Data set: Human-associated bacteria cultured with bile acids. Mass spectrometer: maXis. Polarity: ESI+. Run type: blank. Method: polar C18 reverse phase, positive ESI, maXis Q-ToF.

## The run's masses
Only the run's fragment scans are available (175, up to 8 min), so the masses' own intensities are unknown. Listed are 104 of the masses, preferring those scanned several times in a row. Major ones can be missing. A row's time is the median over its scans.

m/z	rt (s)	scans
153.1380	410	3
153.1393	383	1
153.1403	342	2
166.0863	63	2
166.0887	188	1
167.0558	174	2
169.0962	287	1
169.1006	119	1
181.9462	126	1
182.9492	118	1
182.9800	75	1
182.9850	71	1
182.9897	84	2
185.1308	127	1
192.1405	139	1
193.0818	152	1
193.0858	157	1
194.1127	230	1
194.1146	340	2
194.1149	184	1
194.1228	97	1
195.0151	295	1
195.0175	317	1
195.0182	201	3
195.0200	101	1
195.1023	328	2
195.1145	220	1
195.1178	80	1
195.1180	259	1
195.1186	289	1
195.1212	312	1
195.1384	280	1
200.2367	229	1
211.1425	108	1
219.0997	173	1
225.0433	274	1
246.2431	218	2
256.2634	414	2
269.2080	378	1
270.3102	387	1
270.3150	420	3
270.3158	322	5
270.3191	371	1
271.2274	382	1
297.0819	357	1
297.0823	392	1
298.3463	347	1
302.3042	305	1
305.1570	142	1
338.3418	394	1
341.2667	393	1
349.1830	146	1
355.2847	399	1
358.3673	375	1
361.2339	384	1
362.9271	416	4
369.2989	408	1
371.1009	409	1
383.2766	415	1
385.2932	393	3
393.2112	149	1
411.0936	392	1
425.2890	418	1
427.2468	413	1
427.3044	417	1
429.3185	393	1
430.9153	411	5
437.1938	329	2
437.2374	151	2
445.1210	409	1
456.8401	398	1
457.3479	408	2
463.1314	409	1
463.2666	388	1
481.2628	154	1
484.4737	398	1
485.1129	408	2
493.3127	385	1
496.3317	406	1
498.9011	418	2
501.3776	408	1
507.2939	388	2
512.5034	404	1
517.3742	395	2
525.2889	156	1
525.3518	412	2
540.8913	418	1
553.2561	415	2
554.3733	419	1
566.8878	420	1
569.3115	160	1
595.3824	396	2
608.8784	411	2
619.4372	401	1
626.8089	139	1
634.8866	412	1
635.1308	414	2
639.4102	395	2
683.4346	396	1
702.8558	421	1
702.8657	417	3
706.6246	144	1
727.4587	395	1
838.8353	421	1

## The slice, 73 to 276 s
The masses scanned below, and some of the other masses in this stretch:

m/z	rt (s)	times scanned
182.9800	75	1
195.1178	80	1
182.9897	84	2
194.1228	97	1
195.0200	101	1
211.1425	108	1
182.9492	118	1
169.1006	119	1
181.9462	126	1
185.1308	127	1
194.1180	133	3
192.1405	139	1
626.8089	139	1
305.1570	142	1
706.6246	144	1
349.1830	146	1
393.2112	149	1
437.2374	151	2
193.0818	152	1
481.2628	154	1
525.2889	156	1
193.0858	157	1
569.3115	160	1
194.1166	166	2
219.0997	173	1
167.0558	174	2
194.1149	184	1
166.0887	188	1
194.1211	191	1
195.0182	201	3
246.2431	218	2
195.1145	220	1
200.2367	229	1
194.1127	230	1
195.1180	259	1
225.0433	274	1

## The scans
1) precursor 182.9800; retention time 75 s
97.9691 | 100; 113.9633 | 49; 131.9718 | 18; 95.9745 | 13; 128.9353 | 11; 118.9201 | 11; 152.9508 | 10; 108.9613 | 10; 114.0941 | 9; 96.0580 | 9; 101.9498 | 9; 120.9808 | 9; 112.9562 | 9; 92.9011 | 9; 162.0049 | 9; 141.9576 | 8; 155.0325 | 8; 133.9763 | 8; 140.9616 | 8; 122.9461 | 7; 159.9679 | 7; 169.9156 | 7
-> Reads as inorganic or metal-containing ion. (p = 0.65)

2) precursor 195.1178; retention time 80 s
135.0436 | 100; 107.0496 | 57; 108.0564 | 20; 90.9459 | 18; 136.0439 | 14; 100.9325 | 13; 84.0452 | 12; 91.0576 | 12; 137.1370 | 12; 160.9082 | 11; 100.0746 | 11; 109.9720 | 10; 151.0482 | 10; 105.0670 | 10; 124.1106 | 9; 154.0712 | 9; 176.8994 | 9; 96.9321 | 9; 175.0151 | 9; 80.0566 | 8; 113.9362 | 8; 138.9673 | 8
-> Neutral losses: C3H9N to 136.0439.

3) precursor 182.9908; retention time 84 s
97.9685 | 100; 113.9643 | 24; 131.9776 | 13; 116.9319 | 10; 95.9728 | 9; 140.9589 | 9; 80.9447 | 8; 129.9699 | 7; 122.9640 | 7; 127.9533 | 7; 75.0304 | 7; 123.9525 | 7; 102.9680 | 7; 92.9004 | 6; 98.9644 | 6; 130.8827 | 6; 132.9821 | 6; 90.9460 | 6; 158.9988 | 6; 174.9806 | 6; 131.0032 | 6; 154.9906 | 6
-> Reads as inorganic or metal-containing ion. (p = 0.65)

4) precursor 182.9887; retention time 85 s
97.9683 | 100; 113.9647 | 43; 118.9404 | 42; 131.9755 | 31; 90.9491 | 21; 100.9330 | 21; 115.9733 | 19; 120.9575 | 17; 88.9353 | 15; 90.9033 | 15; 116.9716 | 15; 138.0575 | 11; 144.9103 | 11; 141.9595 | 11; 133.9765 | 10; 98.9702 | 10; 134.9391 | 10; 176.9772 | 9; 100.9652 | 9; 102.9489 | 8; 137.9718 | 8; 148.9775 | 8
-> Reads as inorganic or metal-containing ion. (p = 0.65)

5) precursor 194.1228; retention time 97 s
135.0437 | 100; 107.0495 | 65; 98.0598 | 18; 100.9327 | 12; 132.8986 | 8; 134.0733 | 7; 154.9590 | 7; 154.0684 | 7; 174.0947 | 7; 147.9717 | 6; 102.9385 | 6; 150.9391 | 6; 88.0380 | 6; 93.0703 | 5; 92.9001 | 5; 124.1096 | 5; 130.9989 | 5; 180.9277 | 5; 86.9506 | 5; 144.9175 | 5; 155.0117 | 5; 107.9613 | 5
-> Unknown.

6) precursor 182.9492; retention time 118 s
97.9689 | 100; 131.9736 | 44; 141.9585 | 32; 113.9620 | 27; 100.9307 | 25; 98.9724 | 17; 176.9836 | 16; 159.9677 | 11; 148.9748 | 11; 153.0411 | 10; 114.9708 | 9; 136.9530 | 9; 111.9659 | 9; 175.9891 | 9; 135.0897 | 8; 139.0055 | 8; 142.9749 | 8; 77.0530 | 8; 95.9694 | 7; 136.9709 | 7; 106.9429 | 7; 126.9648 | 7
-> Reads as inorganic or metal-containing ion. (p = 0.65)

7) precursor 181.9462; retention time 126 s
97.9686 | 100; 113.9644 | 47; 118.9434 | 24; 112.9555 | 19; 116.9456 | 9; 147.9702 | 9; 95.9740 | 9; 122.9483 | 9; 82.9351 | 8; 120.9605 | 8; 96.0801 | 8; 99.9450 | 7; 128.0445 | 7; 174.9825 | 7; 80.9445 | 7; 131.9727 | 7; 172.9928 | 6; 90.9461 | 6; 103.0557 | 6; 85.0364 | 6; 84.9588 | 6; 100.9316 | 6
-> Reads as inorganic or metal-containing ion. (p = 0.65)

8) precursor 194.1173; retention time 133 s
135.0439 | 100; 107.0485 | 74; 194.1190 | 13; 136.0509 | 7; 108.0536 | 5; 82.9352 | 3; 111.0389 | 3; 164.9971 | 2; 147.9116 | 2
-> Composition C11H16NO2+; not identified further. This scan alone may not settle the call. (p = 0.97).
Assigned peaks:
  107.0485 = C7H7O+ (loss of C4H9NO)
  135.0439 = C8H7O2+ (loss of C3H9N)
  194.1190 = C11H16NO2+ precursor

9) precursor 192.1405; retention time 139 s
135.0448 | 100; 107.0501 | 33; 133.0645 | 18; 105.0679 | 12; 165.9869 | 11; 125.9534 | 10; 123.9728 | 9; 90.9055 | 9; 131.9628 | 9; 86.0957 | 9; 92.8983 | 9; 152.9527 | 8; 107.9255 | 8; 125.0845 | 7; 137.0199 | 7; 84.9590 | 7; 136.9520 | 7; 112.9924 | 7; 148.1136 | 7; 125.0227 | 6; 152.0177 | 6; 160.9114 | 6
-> Fragments with one fitting formula: 107.0501 C7H7O+, 86.0957 C5H12N+.

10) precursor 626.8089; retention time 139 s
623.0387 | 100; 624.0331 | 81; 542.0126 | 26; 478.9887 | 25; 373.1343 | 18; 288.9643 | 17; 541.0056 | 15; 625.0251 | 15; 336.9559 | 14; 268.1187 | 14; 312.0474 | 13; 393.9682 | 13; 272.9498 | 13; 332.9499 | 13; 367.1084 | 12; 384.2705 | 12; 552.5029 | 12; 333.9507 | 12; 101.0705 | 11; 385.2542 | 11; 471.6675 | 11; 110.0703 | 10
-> Fragments with one fitting formula: 101.0705 C4H9N2O+.

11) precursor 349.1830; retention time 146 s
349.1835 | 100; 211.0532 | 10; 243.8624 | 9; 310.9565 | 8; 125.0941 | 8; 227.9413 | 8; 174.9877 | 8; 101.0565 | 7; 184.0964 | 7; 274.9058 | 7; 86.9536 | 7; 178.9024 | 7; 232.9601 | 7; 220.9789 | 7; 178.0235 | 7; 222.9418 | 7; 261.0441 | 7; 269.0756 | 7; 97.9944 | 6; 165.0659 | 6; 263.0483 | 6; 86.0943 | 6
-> Best ion formula, uncertain: C18H23F2N4O+. This scan alone may not settle the call.

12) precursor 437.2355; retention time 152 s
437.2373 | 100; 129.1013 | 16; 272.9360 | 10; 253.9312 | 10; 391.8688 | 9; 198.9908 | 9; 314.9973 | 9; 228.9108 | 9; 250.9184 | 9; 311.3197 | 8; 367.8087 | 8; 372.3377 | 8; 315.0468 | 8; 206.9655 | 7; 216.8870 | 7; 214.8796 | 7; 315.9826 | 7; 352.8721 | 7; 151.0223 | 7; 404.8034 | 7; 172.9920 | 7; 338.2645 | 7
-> Best ion formula, uncertain: C19H34N4NaO6+. Another ion of the same compound would help confirm this.

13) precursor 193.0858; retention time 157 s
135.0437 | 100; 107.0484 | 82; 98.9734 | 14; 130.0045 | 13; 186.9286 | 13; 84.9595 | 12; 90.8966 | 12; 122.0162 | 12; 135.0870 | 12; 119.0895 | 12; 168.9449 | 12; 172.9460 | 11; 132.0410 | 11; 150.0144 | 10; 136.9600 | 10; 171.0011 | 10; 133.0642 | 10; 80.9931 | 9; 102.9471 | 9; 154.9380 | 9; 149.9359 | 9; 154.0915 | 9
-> Ion C11H13O3+, likely [M+H]+ of C11H12O3; structure open. (p = 0.81).
Assigned peaks:
  107.0484 = C7H7O+ (loss of C4H6O2)
  133.0642 = C9H9O+ (loss of C2H4O2)
  135.0437 = C8H7O2+ (loss of C3H6O)
Candidates for C11H12O3 [M+H]+, with the chance of each:
  Piperonyl acetone, CC(=O)CCc1ccc2c(c1)OCO2 (0.11)
  Helional, CC(C=O)Cc1ccc2c(c1)OCO2 (0.03)
  something else (0.86)

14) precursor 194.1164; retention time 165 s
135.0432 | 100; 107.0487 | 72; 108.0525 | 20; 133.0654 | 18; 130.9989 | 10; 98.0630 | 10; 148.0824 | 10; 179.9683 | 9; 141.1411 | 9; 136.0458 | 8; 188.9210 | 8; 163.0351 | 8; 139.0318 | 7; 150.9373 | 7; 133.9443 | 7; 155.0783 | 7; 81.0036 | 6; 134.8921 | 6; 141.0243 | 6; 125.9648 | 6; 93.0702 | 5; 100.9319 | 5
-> Composition C11H16NO2+; not identified further. This scan alone may not settle the call. (p = 0.98).
Assigned peaks:
  93.0702 = C7H9+
  107.0487 = C7H7O+ (loss of C4H9NO)
  133.0654 = C9H9O+ (loss of C2H7NO)
  135.0432 = C8H7O2+ (loss of C3H9N)
Candidates, with the chance of each:
  (4-carboxyphenyl)methyl-trimethylazanium, C[N+](C)(C)Cc1ccc(C(=O)O)cc1 as [M]+ (0.13)
  2-phenyl-2-(trimethylazaniumyl)acetate, C[N+](C)(C)C(C(=O)[O-])c1ccccc1 as [M+H]+ (0.03)
  C[N+](C)(C)CC(=O)c1ccc(O)cc1 as [M]+ (in silico) (0.03)
  something else (0.81)

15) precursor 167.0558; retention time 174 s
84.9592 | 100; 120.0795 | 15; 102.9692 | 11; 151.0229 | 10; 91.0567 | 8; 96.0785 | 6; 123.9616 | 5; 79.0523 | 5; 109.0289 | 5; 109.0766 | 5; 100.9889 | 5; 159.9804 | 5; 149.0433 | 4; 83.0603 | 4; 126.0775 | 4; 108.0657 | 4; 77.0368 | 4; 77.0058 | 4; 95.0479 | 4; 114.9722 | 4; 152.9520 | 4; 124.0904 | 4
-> No annotation.

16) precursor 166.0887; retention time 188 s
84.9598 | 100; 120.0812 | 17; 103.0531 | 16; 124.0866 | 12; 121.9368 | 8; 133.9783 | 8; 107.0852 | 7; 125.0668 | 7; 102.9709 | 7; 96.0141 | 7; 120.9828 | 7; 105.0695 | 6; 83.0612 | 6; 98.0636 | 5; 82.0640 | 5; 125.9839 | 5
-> Fragments with one fitting formula: 120.0812 C8H10N+. Possible markers: 120.0812 (phenylalanine immonium).

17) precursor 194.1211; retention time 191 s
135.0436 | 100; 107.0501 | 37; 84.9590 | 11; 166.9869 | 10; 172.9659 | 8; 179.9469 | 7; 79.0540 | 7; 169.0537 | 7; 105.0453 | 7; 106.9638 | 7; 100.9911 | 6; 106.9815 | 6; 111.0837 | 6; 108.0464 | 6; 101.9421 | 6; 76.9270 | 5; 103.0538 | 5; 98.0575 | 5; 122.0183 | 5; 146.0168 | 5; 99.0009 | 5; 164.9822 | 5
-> Unassigned.

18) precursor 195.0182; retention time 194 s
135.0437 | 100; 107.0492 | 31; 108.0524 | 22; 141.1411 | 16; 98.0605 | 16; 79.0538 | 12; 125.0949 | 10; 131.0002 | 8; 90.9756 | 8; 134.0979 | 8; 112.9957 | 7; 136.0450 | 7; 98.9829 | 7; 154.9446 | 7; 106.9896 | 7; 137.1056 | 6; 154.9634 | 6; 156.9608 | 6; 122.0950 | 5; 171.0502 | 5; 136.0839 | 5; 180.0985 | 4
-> Fragments with one fitting formula: 79.0538 C6H7+.

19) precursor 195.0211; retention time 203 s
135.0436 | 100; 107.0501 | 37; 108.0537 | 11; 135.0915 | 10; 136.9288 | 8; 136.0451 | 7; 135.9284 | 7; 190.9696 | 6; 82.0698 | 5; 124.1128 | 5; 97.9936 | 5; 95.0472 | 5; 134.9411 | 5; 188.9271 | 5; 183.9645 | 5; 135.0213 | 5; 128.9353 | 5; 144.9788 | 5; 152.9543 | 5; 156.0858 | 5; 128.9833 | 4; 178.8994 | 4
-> Unassigned.

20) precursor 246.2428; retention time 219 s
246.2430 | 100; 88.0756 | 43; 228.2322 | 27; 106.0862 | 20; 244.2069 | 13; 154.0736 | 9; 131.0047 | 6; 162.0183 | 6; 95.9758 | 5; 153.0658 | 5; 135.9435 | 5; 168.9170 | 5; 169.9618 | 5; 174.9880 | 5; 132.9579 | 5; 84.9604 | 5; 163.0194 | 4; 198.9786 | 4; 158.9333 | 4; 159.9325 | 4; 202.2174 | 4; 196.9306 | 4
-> Composition C14H32NO2+; not identified further. (p = 0.99).
Assigned peaks:
  88.0756 = C4H10NO+
  106.0862 = C4H12NO2+
  202.2174 = C12H28NO+ (loss of C2H4O)
  228.2322 = C14H30NO+ (loss of H2O)
  246.2430 = C14H32NO2+ precursor

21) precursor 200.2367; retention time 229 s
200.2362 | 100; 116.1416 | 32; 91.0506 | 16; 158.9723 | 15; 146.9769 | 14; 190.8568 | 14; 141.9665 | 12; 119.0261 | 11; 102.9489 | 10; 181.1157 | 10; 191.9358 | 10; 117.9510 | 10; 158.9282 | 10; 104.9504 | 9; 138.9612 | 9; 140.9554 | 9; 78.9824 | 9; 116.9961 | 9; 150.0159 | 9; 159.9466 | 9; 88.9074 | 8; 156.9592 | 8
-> Best ion formula, uncertain: C13H30N+. This scan alone may not settle the call. Some main peaks are unassigned, so the spectrum may be mixed.

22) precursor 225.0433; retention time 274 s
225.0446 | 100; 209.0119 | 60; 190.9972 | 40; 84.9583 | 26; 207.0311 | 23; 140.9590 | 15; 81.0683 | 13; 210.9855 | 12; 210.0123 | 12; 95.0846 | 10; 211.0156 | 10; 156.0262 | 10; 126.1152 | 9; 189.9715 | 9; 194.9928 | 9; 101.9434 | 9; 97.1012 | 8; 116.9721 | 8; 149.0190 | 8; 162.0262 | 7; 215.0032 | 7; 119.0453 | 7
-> No confident match or formula.

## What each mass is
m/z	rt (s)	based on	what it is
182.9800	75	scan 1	probably an inorganic or metal-containing ion
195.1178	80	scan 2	unknown
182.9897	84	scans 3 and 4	probably an inorganic or metal-containing ion
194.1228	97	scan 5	unknown
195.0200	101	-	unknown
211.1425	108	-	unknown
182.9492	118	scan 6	probably an inorganic or metal-containing ion
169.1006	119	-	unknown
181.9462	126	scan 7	probably an inorganic or metal-containing ion
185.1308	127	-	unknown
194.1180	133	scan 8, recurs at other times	probably C11H16NO2+ (perhaps background, or a peak's tail)
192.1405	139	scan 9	unknown
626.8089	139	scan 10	unknown
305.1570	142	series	probably a PEG-type polymer or detergent, one of a series 44.026 Da apart in neutral mass
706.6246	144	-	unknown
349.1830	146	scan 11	tentatively C18H23F2N4O+
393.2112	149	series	probably a PEG-type polymer or detergent, one of a series 44.026 Da apart in neutral mass
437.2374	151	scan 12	tentatively C19H34N4NaO6+
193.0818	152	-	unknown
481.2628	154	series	probably a PEG-type polymer or detergent, one of a series 44.026 Da apart in neutral mass
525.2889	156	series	probably a PEG-type polymer or detergent, one of a series 44.026 Da apart in neutral mass
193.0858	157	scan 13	probably C11H12O3 [M+H]+
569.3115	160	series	probably a PEG-type polymer or detergent, one of a series 44.026 Da apart in neutral mass
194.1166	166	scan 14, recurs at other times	probably C11H16NO2+ (perhaps background, or a peak's tail)
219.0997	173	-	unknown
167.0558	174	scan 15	unknown
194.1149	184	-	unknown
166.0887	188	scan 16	unknown
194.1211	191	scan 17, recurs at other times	unknown (perhaps background, or a peak's tail)
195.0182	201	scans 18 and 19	unknown
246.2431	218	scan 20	C14H32NO2+
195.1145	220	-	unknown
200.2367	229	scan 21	tentatively C13H30N+ (the spectrum may be mixed)
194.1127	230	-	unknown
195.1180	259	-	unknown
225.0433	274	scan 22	unknown